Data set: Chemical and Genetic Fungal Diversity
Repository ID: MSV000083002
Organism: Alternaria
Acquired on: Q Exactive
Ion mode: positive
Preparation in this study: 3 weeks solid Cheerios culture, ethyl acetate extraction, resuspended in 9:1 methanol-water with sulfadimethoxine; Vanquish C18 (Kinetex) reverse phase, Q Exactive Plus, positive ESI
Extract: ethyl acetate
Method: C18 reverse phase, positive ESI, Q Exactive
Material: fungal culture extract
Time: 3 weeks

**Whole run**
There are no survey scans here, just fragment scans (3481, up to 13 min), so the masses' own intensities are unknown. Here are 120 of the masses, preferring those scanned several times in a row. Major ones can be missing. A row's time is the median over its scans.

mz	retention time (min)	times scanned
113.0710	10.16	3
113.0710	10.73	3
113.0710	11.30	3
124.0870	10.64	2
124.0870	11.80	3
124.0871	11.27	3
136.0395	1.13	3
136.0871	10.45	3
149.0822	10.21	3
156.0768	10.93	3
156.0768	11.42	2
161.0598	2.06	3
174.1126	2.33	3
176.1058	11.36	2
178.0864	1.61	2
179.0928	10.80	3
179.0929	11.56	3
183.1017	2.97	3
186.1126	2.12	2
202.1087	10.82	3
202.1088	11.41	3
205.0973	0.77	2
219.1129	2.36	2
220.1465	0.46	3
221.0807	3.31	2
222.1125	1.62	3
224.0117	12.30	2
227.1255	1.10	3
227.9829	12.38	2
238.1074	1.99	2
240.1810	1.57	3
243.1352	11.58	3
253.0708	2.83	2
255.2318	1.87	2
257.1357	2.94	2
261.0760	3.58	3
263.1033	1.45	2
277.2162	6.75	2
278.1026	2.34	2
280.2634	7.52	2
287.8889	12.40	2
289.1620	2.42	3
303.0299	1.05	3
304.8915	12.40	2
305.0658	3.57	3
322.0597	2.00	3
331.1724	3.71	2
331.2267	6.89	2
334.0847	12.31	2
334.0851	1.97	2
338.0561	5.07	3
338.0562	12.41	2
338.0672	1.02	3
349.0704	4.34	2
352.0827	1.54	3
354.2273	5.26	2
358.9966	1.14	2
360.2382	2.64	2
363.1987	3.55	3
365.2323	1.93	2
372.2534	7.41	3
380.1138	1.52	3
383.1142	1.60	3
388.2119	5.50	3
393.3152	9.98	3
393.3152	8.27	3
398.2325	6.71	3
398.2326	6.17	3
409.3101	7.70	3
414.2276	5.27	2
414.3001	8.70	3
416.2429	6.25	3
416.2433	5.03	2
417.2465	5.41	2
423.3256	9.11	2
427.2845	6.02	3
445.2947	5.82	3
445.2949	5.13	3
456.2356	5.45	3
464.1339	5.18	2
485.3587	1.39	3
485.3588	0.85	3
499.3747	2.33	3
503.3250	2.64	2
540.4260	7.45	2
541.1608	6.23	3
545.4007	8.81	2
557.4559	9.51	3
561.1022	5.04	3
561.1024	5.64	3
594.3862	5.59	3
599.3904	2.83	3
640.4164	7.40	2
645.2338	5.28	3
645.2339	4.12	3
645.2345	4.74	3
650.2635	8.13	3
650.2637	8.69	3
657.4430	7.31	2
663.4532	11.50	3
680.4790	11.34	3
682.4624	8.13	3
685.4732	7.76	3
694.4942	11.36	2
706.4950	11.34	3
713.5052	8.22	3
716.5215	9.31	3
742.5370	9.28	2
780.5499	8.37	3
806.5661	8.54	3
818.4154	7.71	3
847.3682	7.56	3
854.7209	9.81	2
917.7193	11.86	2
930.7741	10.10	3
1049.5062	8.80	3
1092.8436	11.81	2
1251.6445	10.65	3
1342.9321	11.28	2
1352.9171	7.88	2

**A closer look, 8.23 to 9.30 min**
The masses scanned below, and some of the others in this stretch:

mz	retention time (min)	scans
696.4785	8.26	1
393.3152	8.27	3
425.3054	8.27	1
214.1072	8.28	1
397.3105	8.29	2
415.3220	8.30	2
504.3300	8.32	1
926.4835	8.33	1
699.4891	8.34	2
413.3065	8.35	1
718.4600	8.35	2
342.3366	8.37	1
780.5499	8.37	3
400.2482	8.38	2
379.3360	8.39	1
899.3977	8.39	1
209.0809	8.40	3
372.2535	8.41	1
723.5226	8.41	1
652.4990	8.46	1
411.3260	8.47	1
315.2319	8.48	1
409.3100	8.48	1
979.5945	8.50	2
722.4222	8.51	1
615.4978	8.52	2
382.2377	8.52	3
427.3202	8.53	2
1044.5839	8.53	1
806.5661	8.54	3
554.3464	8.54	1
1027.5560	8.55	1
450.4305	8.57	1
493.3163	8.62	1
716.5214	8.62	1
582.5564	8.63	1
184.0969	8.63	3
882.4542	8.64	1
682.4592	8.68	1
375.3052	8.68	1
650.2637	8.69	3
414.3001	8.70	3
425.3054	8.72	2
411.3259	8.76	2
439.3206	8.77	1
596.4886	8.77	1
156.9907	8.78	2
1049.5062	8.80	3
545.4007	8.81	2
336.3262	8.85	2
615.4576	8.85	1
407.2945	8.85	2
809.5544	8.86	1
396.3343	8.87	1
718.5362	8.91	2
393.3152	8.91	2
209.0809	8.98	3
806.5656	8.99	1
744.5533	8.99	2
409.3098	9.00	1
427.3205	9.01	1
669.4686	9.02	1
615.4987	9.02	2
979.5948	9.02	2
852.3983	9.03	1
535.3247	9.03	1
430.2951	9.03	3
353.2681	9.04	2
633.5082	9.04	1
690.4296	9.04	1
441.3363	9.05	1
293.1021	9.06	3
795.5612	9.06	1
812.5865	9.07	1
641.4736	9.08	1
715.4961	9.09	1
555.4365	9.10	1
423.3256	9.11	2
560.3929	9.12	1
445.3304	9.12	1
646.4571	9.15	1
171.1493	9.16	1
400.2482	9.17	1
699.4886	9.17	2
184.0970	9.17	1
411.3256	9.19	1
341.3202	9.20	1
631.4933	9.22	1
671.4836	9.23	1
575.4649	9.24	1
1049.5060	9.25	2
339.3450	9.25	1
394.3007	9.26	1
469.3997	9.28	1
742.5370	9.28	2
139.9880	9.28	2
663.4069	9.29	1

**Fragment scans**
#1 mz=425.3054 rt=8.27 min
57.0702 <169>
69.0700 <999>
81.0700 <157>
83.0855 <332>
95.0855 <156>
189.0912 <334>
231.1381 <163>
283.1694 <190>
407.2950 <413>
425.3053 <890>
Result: The ion is C28H41O3+.
Fragment ions:
- 57.0702: C4H9+
- 69.0700: C5H9+
- 81.0700: C6H9+
- 83.0855: C6H11+
- 95.0855: C7H11+
- 189.0912: C12H13O2+
- 231.1381: C15H19O2+
- 283.1694: C19H23O2+
- 407.2950: C28H39O2+ loss of H2O
- 425.3053: precursor

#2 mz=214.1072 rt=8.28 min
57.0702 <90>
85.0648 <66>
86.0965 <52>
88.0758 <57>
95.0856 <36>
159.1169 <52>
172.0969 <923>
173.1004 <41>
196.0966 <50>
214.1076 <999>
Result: The ion is C10H16NO4+.
Fragment ions:
- 57.0702: C4H9+
- 85.0648: C5H9O+
- 86.0965: C5H12N+
- 88.0758: C4H10NO+
- 172.0969: C8H14NO3+ loss of C2H2O
- 196.0966: C10H14NO3+ loss of H2O
- 214.1076: precursor

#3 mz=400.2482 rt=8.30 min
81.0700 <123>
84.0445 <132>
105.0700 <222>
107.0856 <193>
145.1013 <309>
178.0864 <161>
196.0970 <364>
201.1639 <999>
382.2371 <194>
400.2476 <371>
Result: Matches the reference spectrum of Altersetin. Formula C24H33NO4, ion [M+H]+, structure CC=CC=CC1C=CC2CC(C)CCC2C1(C)C(O)=C1C(=O)C(C(C)O)N=C1O. Ambiguous: CC=CC=CC1C=CC2CC(C)CCC2C1(C)C(=O)c1c(O)[nH]c(C(C)O)c1O fits too. Class: Organoheterocyclic compounds / Pyrrolines.
Fragment ions:
- 81.0700: C6H9+
- 84.0445: C4H6NO+
- 105.0700: C8H9+
- 107.0856: C8H11+
- 145.1013: C11H13+
- 178.0864: C10H12NO2+
- 196.0970: C10H14NO3+
- 201.1639: C15H21+
- 382.2371: C24H32NO3+ loss of H2O
- 400.2476: precursor

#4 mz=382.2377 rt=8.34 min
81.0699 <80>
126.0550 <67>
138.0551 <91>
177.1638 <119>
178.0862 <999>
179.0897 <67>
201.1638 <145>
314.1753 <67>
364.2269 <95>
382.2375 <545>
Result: The ion is C24H32NO3+.
Fragment ions:
- 81.0699: C6H9+
- 126.0550: C6H8NO2+
- 138.0551: C7H8NO2+
- 177.1638: C13H21+
- 178.0862: C10H12NO2+
- 201.1638: C15H21+
- 314.1753: C19H24NO3+ loss of C5H8
- 364.2269: C24H30NO2+ loss of H2O
- 382.2375: precursor

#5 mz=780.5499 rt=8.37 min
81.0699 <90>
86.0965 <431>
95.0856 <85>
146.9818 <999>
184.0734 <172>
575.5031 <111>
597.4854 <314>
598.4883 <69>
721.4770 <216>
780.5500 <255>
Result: Likely formula C42H80NO8P ([M+Na]+, ion C42H80NNaO8P+). Class: Glycerophospholipids.
Fragment ions:
- 81.0699: C6H9+
- 86.0965: C5H12N+
- 95.0856: C7H11+
- 146.9818: C2H5NaO4P+
- 721.4770: C39H71NaO8P+ loss of C3H9N
- 780.5500: precursor

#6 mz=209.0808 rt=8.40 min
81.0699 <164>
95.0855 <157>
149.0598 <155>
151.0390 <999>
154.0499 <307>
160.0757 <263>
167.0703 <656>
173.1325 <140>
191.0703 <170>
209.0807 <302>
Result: Likely formula C11H12O4 ([M+H]+, ion C11H13O4+).
Ranked candidates for C11H12O4 [M+H]+:
- Cc1cc(O)cc2c1C(=O)CC(C)(O)O2 (in silico), p=8%
- 1-(2,4-dihydroxy-6-methylphenyl)butane-1,3-dione, CC(=O)CC(=O)c1c(C)cc(O)cc1O, p=7%
- 2,5-dihydroxy-2,8-dimethyl-3H-chromen-4-one, Cc1ccc(O)c2c1OC(C)(O)CC2=O, p=3%
- 2,5-dihydroxy-2,6-dimethyl-3H-chromen-4-one, Cc1ccc2c(c1O)C(=O)CC(C)(O)O2, p=3%
- something else, p=79%
Fragment ions:
- 81.0699: C6H9+
- 95.0855: C7H11+
- 149.0598: C9H9O2+ loss of C2H4O2
- 151.0390: C8H7O3+ loss of C3H6O
- 167.0703: C9H11O3+ loss of C2H2O
- 191.0703: C11H11O3+ loss of H2O
- 209.0807: precursor

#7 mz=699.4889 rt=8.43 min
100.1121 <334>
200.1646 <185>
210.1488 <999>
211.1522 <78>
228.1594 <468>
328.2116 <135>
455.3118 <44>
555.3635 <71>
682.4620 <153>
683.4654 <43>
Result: C36H63N3O9, seen as [M+NH4]+. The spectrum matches Enniatin A, CCC(C)C1C(=O)OC(C(C)C)C(=O)N(C)C(C(C)CC)C(=O)OC(C(C)C)C(=O)N(C)C(C(C)CC)C(=O)OC(C(C)C)C(=O)N1C (MSI level 2). Isomers are not excluded. Compound class: Organic acids and derivatives > Peptidomimetics.
Fragment ions:
- 100.1121: C6H14N+
- 200.1646: C11H22NO2+
- 210.1488: C12H20NO2+
- 228.1594: C12H22NO3+
- 328.2116: C17H30NO5+
- 455.3118: C24H43N2O6+
- 555.3635: C29H51N2O8+
- 682.4620: C36H64N3O9+ loss of NH3

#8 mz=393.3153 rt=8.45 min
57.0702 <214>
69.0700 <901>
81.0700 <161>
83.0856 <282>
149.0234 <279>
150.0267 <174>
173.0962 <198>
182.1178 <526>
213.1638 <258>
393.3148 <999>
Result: The ion is C28H41O+. Class: Steroids and steroid derivatives.
Fragment ions:
- 57.0702: C4H9+
- 69.0700: C5H9+
- 81.0700: C6H9+
- 83.0856: C6H11+
- 173.0962: C12H13O+
- 213.1638: C16H21+
- 393.3148: precursor

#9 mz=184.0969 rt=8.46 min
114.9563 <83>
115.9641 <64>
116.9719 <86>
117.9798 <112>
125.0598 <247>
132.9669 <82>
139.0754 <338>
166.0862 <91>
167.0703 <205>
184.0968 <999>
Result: The ion is C9H14NO3+.
Fragment ions:
- 125.0598: C7H9O2+ loss of C2H5NO
- 139.0754: C8H11O2+ loss of CH3NO
- 166.0862: C9H12NO2+ loss of H2O
- 167.0703: C9H11O3+ loss of NH3
- 184.0968: precursor

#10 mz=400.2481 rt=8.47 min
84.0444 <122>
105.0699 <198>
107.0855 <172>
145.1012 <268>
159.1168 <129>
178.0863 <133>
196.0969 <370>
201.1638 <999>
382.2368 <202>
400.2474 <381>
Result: Formula C24H33NO4, ion [M+H]+. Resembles Altersetin (CC=CC=CC1C=CC2CC(C)CCC2C1(C)C(O)=C1C(=O)C(C(C)O)N=C1O) but not peak for peak; possibly an isomer. Alternative with the same formula: CC=CC=CC1C=CC2CC(C)CCC2C1(C)C(=O)c1c(O)[nH]c(C(C)O)c1O. Compound class: Pyrrolines.
Fragment ions:
- 84.0444: C4H6NO+
- 105.0699: C8H9+
- 107.0855: C8H11+
- 145.1012: C11H13+
- 159.1168: C12H15+
- 178.0863: C10H12NO2+
- 196.0969: C10H14NO3+
- 201.1638: C15H21+
- 382.2368: C24H32NO3+ loss of H2O
- 400.2474: precursor

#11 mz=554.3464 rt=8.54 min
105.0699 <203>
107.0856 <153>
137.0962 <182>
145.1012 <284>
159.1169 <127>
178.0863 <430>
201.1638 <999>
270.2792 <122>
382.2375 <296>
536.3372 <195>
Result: Precursor loses H2O to 536.3372. Formula candidates: C33H48NO6+, score 0.86. If C33H48NO6+: fragment formulas: 536.3372 C33H46NO5+, 382.2375 C24H32NO3+, 270.2792 C17H36NO+, 201.1638 C15H21+, 178.0863 C10H12NO2+, 159.1169 C12H15+, 145.1012 C11H13+, 137.0962 C9H13O+, 107.0856 C8H11+, 105.0699 C8H9+. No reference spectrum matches.

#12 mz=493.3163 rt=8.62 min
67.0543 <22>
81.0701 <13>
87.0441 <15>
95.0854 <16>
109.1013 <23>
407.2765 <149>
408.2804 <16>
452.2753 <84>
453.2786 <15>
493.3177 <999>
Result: By mass alone: 109.1013 C8H13+, 95.0854 C7H11+, 87.0441 C4H7O2+, 81.0701 C6H9+, 67.0543 C5H7+. No formula scored well. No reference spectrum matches.

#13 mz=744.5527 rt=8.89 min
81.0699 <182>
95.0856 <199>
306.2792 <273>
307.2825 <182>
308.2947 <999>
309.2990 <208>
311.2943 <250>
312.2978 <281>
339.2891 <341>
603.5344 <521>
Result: The ion is C41H79NO8P+. Class: Glycerophospholipids.
Fragment ions:
- 81.0699: C6H9+
- 95.0856: C7H11+
- 306.2792: C20H36NO+
- 308.2947: C20H38NO+
- 311.2943: C20H39O2+
- 339.2891: C21H39O3+
- 603.5344: C39H71O4+

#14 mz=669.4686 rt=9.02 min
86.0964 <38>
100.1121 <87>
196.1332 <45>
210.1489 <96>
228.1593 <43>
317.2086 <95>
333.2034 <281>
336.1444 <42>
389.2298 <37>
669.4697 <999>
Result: By mass alone: 100.1121 C6H14N+, 86.0964 C5H12N+. No formula scored well. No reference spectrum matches.

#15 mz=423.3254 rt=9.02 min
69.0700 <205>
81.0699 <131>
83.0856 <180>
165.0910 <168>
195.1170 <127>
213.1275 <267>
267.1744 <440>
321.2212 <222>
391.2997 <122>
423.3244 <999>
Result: Best ion formula, uncertain: C29H43O2+.
Fragment ions:
- 69.0700: C5H9+
- 81.0699: C6H9+
- 83.0856: C6H11+
- 165.0910: C10H13O2+
- 195.1170: C15H15+
- 213.1275: C15H17O+
- 267.1744: C19H23O+
- 321.2212: C23H29O+
- 391.2997: C28H39O+ loss of CH4O
- 423.3244: precursor

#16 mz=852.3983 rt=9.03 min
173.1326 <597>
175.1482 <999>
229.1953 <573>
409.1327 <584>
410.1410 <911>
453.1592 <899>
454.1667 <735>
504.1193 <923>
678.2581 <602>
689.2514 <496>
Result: By mass alone: 173.1326 C13H17+. No formula scored well. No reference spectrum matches.

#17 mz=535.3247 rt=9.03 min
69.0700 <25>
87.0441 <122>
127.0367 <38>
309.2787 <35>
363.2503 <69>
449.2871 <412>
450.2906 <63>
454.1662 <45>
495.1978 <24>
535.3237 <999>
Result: By mass alone: 87.0441 C4H7O2+, 69.0700 C5H9+. Formula candidates: C28H48NaO8+, score 0.13. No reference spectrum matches.

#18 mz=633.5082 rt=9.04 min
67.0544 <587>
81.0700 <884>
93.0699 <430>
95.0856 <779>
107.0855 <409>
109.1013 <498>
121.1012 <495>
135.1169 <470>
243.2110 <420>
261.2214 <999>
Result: Best ion formula, uncertain: C39H69O6+.
Fragment ions:
- 67.0544: C5H7+
- 81.0700: C6H9+
- 93.0699: C7H9+
- 95.0856: C7H11+
- 107.0855: C8H11+
- 109.1013: C8H13+
- 121.1012: C9H13+
- 135.1169: C10H15+
- 243.2110: C18H27+
- 261.2214: C18H29O+

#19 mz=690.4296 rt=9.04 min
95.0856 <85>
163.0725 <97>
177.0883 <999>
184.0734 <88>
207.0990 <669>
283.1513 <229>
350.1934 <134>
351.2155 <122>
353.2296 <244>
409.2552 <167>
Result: Best ion formula, uncertain: C35H61N3NaO9+. Class: Peptidomimetics.
Ranked candidates for C35H61N3O9 [M+Na]+:
- Enniatin A1, CCC(C)C1C(=O)OC(C(C)C)C(=O)N(C)C(C(C)CC)C(=O)OC(C(C)C)C(=O)N(C)C(C(C)C)C(=O)OC(C(C)C)C(=O)N1C, p=11%
- Enniatin I, CCC(C)C1OC(=O)C(C(C)C)N(C)C(=O)C(C(C)C)OC(=O)C(C(C)C)N(C)C(=O)C(C(C)CC)OC(=O)C(C(C)C)N(C)C1=O, p=8%
- something else, p=81%
Fragment ions:
- 95.0856: C7H11+
- 163.0725: C8H12NaO2+
- 177.0883: C9H14NaO2+
- 207.0990: C10H16NaO3+
- 283.1513: C13H24NaO5+

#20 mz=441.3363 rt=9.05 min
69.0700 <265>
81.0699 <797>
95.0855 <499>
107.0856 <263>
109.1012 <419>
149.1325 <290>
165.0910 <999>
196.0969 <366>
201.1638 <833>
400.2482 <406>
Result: [M+H]+ of C29H44O3; a weak lead is Vatiquinone, CC(C)=CCCC(C)=CCCC(C)=CCCC(C)(O)CCC1=C(C)C(=O)C(C)=C(C)C1=O or something close to it. Class: Prenol lipids.
Ranked candidates for C29H44O3 [M+H]+:
- Vatiquinone, CC(C)=CCCC(C)=CCCC(C)=CCCC(C)(O)CCC1=C(C)C(=O)C(C)=C(C)C1=O, p=42%
- 13'-hydroxy-alpha-tocotrienol, CC(=CCCC(C)=CCCC(C)=CCCC1(C)CCc2c(C)c(O)c(C)c(C)c2O1)CO, p=6%
- CC(C)=CCCC(C)=CCCC(C)=CCCC1(C)CCc2c(CO)c(O)c(C)c(C)c2O1, p=6%
- something else, p=46%
Fragment ions:
- 69.0700: C5H9+
- 81.0699: C6H9+
- 95.0855: C7H11+
- 107.0856: C8H11+
- 109.1012: C8H13+
- 149.1325: C11H17+
- 165.0910: C10H13O2+
- 201.1638: C15H21+

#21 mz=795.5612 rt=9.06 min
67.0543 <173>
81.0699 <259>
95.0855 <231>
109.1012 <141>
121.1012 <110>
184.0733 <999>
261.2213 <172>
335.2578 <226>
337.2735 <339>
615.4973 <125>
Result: Best ion formula, uncertain: C42H81N2NaO8P+. Another ion of the same compound would help confirm this.
Fragment ions:
- 67.0543: C5H7+
- 81.0699: C6H9+
- 95.0855: C7H11+
- 109.1012: C8H13+
- 121.1012: C9H13+
- 261.2213: C18H29O+

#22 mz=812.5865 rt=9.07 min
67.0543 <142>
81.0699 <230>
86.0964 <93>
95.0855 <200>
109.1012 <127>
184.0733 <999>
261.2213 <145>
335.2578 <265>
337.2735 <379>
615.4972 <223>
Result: By mass alone: 109.1012 C8H13+, 95.0855 C7H11+, 86.0964 C5H12N+, 81.0699 C6H9+, 67.0543 C5H7+. No formula scored well. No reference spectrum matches.

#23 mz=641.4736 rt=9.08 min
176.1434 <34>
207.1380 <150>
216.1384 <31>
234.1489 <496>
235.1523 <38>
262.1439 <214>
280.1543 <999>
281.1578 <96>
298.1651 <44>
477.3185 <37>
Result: Best ion formula, uncertain: C35H65N2O8+.
Fragment ions:
- 207.1380: C13H19O2+
- 234.1489: C14H20NO2+
- 262.1439: C15H20NO3+
- 280.1543: C15H22NO4+
- 298.1651: C15H24NO5+

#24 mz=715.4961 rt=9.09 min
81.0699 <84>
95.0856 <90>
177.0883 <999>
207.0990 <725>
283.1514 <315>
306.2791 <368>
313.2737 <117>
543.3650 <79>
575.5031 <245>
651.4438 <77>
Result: By mass alone: 95.0856 C7H11+, 81.0699 C6H9+. No formula scored well. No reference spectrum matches.

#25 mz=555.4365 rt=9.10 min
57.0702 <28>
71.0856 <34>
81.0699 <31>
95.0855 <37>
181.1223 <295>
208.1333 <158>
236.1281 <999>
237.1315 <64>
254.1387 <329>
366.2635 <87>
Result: Formula candidates: C31H59N2O6+, score 0.73. The first would be C31H55NO6 as [M+NH4]+. If C31H59N2O6+: assigned ions: 366.2635 C21H36NO4+, 254.1387 C13H20NO4+, 236.1281 C13H18NO3+, 208.1333 C12H18NO2+, 181.1223 C11H17O2+. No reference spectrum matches.

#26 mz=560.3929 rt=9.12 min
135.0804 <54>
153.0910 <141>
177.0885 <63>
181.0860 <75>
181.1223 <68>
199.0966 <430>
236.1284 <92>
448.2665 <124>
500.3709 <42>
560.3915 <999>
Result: Likely formula C31H55NO6 ([M+Na]+, ion C31H55NNaO6+). This scan alone may not settle the call.
Fragment ions:
- 135.0804: C9H11O+
- 153.0910: C9H13O2+
- 177.0885: C9H14NaO2+
- 181.0860: C10H13O3+
- 181.1223: C11H17O2+
- 199.0966: C10H15O4+
- 236.1284: C13H18NO3+
- 448.2665: C23H39NNaO6+
- 500.3709: C29H51NNaO4+ loss of C2H4O2
- 560.3915: precursor

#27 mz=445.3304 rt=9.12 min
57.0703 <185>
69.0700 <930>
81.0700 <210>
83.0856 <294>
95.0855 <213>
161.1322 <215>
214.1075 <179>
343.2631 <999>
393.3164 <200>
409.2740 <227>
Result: Likely formula C28H44O4 ([M+H]+, ion C28H45O4+).
Fragment ions:
- 57.0703: C4H9+
- 69.0700: C5H9+
- 81.0700: C6H9+
- 83.0856: C6H11+
- 95.0855: C7H11+
- 161.1322: C12H17+
- 343.2631: C23H35O2+

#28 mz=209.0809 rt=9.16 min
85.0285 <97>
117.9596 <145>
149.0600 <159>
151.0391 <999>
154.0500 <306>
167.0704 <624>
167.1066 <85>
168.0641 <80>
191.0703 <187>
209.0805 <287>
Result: Likely formula C11H12O4 ([M+H]+, ion C11H13O4+).
Ranked candidates for C11H12O4 [M+H]+:
- Cc1cc(O)cc2c1C(=O)CC(C)(O)O2 (in silico), p=8%
- 1-(2,4-dihydroxy-6-methylphenyl)butane-1,3-dione, CC(=O)CC(=O)c1c(C)cc(O)cc1O, p=7%
- 2,5-dihydroxy-2,8-dimethyl-3H-chromen-4-one, Cc1ccc(O)c2c1OC(C)(O)CC2=O, p=3%
- 2,5-dihydroxy-2,6-dimethyl-3H-chromen-4-one, Cc1ccc2c(c1O)C(=O)CC(C)(O)O2, p=3%
- something else, p=79%
Fragment ions:
- 85.0285: C4H5O2+
- 149.0600: C9H9O2+ loss of C2H4O2
- 151.0391: C8H7O3+ loss of C3H6O
- 167.0704: C9H11O3+ loss of C2H2O
- 191.0703: C11H11O3+ loss of H2O
- 209.0805: precursor

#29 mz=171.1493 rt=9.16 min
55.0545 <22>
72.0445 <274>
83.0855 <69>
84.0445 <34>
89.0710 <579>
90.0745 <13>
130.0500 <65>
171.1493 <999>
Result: Likely formula C9H18N2O ([M+H]+, ion C9H19N2O+).
Ranked candidates for C9H18N2O [M+H]+:
- 3-Cyclohexyl-1,1-dimethylurea, CN(C)C(=O)NC1CCCCC1, p=14%
- something else, p=86%
Fragment ions:
- 72.0445: C3H6NO+ loss of C6H13N
- 83.0855: C6H11+ loss of C3H8N2O
- 84.0445: C4H6NO+ loss of C5H13N
- 89.0710: C3H9N2O+ loss of C6H10
- 171.1493: precursor

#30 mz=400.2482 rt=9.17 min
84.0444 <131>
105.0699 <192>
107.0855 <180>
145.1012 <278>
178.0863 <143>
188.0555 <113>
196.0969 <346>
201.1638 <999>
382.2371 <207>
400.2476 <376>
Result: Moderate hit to Altersetin, CC=CC=CC1C=CC2CC(C)CCC2C1(C)C(O)=C1C(=O)C(C(C)O)N=C1O; C24H33NO4 as [M+H]+. The formula is firmer than the structure. Could also be CC=CC=CC1C=CC2CC(C)CCC2C1(C)C(=O)c1c(O)[nH]c(C(C)O)c1O. Compound class: Organoheterocyclic compounds > Pyrrolines.
Fragment ions:
- 84.0444: C4H6NO+
- 105.0699: C8H9+
- 107.0855: C8H11+
- 145.1012: C11H13+
- 178.0863: C10H12NO2+
- 196.0969: C10H14NO3+
- 201.1638: C15H21+
- 382.2371: C24H32NO3+ loss of H2O
- 400.2476: precursor

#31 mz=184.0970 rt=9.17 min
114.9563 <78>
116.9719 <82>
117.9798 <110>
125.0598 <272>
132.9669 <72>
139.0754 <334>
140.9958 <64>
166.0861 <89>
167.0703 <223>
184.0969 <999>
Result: The ion is C9H14NO3+.
Ranked candidates for C9H13NO3 [M+H]+:
- 3-Aipta, CC(=O)C1=C(O)C(C(C)C)NC1=O, p=10%
- something else, p=90%
Fragment ions:
- 125.0598: C7H9O2+ loss of C2H5NO
- 139.0754: C8H11O2+ loss of CH3NO
- 166.0861: C9H12NO2+ loss of H2O
- 167.0703: C9H11O3+ loss of NH3
- 184.0969: precursor

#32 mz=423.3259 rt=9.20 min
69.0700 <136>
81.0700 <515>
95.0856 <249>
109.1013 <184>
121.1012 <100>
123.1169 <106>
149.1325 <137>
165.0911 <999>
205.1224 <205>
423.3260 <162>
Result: Appears at about the same time as scan 20, and the two masses fit one molecule, C29H44O3, as [M+H]+ there and [M+H-H2O]+ here. So this ion is probably C29H43O2+.
Fragment ions:
- 69.0700: C5H9+
- 81.0700: C6H9+
- 95.0856: C7H11+
- 109.1013: C8H13+
- 121.1012: C9H13+
- 123.1169: C9H15+
- 149.1325: C11H17+
- 165.0911: C10H13O2+
- 205.1224: C13H17O2+
- 423.3260: precursor

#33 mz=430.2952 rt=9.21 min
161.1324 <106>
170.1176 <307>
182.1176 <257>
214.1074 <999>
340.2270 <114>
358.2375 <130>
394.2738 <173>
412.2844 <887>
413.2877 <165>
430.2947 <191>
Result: Level 2: C26H39NO4 | [M+H]+ | C(C)C(C)c1c(O)c(C(=O)C2C3C(C)CC(C)CC3C=CC2C2(C)OC2C)c(O)n1C.
Fragment ions:
- 161.1324: C12H17+
- 170.1176: C9H16NO2+ (piece *c1c(O)c(C(C)CC)n(C)c1O)
- 182.1176: C10H16NO2+
- 214.1074: C10H16NO4+
- 340.2270: C22H30NO2+ loss of C4H10O2
- 358.2375: C22H32NO3+ (piece *C1C=CC2CC(C)CC(C)C2C1C(=O)c1c(O)c(C(C)CC)n(C)c1O)
- 394.2738: C26H36NO2+ loss of 2 H2O
- 412.2844: C26H38NO3+ loss of H2O
- 430.2947: precursor

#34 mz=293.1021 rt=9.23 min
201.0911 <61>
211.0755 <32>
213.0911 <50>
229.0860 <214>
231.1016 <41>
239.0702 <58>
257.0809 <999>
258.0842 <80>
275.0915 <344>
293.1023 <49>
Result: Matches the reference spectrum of Altenuene. Formula C15H16O6, ion [M+H]+, structure COc1cc(O)c2c(c1)C1=CC(O)C(O)CC1(C)OC2=O. A positional isomer or stereoisomer could give the same spectrum. Compound class: Organoheterocyclic compounds > Benzopyrans.
Fragment ions:
- 213.0911: C14H13O2+ loss of CH4O4
- 229.0860: C14H13O3+ loss of CH2O2 + H2O
- 231.1016: C14H15O3+ loss of CH2O3
- 239.0702: C15H11O3+ loss of 3 H2O
- 257.0809: C15H13O4+ loss of 2 H2O
- 275.0915: C15H15O5+ loss of H2O
- 293.1023: precursor

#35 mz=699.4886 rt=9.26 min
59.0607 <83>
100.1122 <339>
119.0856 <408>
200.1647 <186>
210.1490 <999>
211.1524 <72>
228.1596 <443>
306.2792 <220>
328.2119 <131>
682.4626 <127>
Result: Formula C36H63N3O9, ion [M+NH4]+. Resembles Enniatin A (C(C)C(C)C1C(=O)OC(C(C)C)C(=O)N(C)C(C(C)CC)C(=O)OC(C(C)C)C(=O)N(C)C(C(C)CC)C(=O)OC(C(C)C)C(=O)N1C) but not peak for peak; possibly an isomer. Belongs to Organic acids and derivatives / Peptidomimetics.
Fragment ions:
- 100.1122: C6H14N+
- 200.1647: C11H22NO2+
- 210.1490: C12H20NO2+
- 228.1596: C12H22NO3+
- 328.2119: C17H30NO5+
- 682.4626: C36H64N3O9+ loss of NH3

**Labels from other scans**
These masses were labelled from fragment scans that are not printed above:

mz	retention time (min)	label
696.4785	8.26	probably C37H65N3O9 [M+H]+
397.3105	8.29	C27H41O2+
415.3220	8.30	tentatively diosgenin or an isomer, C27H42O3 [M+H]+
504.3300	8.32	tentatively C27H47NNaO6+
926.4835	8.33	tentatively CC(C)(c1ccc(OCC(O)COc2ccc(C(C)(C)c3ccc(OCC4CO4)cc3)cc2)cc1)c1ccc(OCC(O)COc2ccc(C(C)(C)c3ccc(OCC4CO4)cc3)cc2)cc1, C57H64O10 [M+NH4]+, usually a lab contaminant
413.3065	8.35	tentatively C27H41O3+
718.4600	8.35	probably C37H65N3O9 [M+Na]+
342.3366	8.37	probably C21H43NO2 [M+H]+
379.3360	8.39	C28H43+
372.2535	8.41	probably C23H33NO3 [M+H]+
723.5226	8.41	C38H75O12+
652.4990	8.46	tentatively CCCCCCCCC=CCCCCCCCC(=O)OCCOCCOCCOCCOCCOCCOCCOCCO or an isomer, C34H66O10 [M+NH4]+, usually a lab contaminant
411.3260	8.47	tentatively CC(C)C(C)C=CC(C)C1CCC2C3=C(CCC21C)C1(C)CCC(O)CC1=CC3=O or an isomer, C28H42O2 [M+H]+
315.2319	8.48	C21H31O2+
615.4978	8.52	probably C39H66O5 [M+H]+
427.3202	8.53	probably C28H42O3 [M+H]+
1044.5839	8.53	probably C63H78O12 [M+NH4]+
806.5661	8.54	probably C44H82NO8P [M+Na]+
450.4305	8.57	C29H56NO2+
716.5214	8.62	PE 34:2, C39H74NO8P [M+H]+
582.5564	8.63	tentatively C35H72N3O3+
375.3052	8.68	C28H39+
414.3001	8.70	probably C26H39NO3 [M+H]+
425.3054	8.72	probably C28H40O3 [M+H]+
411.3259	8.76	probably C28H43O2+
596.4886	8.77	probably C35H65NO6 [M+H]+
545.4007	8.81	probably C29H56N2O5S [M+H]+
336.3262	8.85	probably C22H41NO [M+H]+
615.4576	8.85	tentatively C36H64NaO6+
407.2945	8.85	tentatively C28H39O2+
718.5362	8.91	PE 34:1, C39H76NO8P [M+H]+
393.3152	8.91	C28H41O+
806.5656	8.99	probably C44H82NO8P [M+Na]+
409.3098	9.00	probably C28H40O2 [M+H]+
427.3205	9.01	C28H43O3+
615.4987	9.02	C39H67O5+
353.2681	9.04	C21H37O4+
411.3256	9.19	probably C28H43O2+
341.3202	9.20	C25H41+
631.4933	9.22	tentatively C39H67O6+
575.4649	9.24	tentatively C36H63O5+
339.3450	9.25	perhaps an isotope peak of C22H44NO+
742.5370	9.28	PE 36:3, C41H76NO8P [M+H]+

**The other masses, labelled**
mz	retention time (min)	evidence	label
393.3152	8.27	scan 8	C28H41O+
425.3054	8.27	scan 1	C28H41O3+
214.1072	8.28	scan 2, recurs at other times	C10H16NO4+ (perhaps background, or a peak's tail)
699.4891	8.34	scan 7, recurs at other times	putatively Enniatin A or an isomer, C36H63N3O9 [M+NH4]+ (perhaps background, or a peak's tail)
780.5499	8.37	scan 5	probably C42H80NO8P [M+Na]+
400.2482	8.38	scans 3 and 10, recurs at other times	putatively Altersetin or an isomer, C24H33NO4 [M+H]+ (perhaps background, or a peak's tail)
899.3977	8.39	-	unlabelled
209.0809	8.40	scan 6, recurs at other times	probably C11H12O4 [M+H]+ (perhaps background, or a peak's tail)
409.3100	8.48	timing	probably [M+H-H2O]+ of the molecule that gives 427.3202 (C28H42O3)
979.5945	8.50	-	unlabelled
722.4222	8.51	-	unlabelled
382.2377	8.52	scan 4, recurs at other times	C24H32NO3+ (perhaps background, or a peak's tail)
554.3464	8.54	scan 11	unlabelled
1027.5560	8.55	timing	probably [M+H]+ of the molecule that gives 1044.5839 (C63H78O12)
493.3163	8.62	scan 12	unlabelled
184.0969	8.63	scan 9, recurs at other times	C9H14NO3+ (perhaps background, or a peak's tail)
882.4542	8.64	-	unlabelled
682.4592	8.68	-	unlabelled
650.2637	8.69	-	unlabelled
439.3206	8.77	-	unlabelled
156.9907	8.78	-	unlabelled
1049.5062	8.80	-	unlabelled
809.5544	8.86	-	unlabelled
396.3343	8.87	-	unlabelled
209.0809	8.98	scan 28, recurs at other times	probably C11H12O4 [M+H]+ (perhaps background, or a peak's tail)
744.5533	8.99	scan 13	C41H79NO8P+
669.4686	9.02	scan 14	unlabelled
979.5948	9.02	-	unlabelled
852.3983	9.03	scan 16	unlabelled
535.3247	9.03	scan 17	unlabelled
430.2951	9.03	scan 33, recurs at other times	putatively CCC(C)c1c(O)c(C(=O)C2C3C(C)CC(C)CC3C=CC2C2(C)OC2C)c(O)n1C, C26H39NO4 [M+H]+ (perhaps background, or a peak's tail)
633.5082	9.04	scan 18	tentatively C39H69O6+
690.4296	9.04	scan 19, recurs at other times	tentatively C35H61N3NaO9+ (perhaps background, or a peak's tail)
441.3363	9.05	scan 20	tentatively Vatiquinone or an isomer, C29H44O3 [M+H]+
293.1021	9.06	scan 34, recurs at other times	putatively Altenuene, C15H16O6 [M+H]+ (perhaps background, or a peak's tail)
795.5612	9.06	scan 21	tentatively C42H81N2NaO8P+
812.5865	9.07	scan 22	unlabelled
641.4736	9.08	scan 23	tentatively C35H65N2O8+
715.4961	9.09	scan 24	unlabelled
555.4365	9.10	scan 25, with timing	probably [M+NH4]+ of the molecule that gives 560.3929 (C31H55NO6)
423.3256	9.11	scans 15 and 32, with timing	probably [M+H-H2O]+ of the molecule that gives 441.3363 (tentatively Vatiquinone or an isomer)
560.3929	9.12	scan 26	probably C31H55NO6 [M+Na]+
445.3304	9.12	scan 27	probably C28H44O4 [M+H]+
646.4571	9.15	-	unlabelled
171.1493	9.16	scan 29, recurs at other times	probably C9H18N2O [M+H]+ (perhaps background, or a peak's tail)
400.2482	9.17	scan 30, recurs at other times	tentatively Altersetin or an isomer, C24H33NO4 [M+H]+ (perhaps background, or a peak's tail)
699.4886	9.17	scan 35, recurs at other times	tentatively Enniatin A or an isomer, C36H63N3O9 [M+NH4]+ (perhaps background, or a peak's tail)
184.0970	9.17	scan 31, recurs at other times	C9H14NO3+ (perhaps background, or a peak's tail)
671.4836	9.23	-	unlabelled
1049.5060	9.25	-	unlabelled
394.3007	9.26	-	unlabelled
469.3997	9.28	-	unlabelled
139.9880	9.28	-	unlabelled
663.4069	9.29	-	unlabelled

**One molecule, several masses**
- At 8.53 min, 2 masses probably come from one molecule, C28H42O3: 427.3202 [M+H]+ and 409.3100 [M+H-H2O]+.
- At 8.53 min, 2 masses probably come from one molecule, C63H78O12: 1044.5839 [M+NH4]+ and 1027.5560 [M+H]+.
- At 9.05 min, 2 masses probably come from one molecule, tentatively Vatiquinone or an isomer (C29H44O3): 441.3363 [M+H]+ and 423.3256 [M+H-H2O]+.
- At 9.12 min, 2 masses probably come from one molecule, C31H55NO6: 560.3929 [M+Na]+ and 555.4365 [M+NH4]+.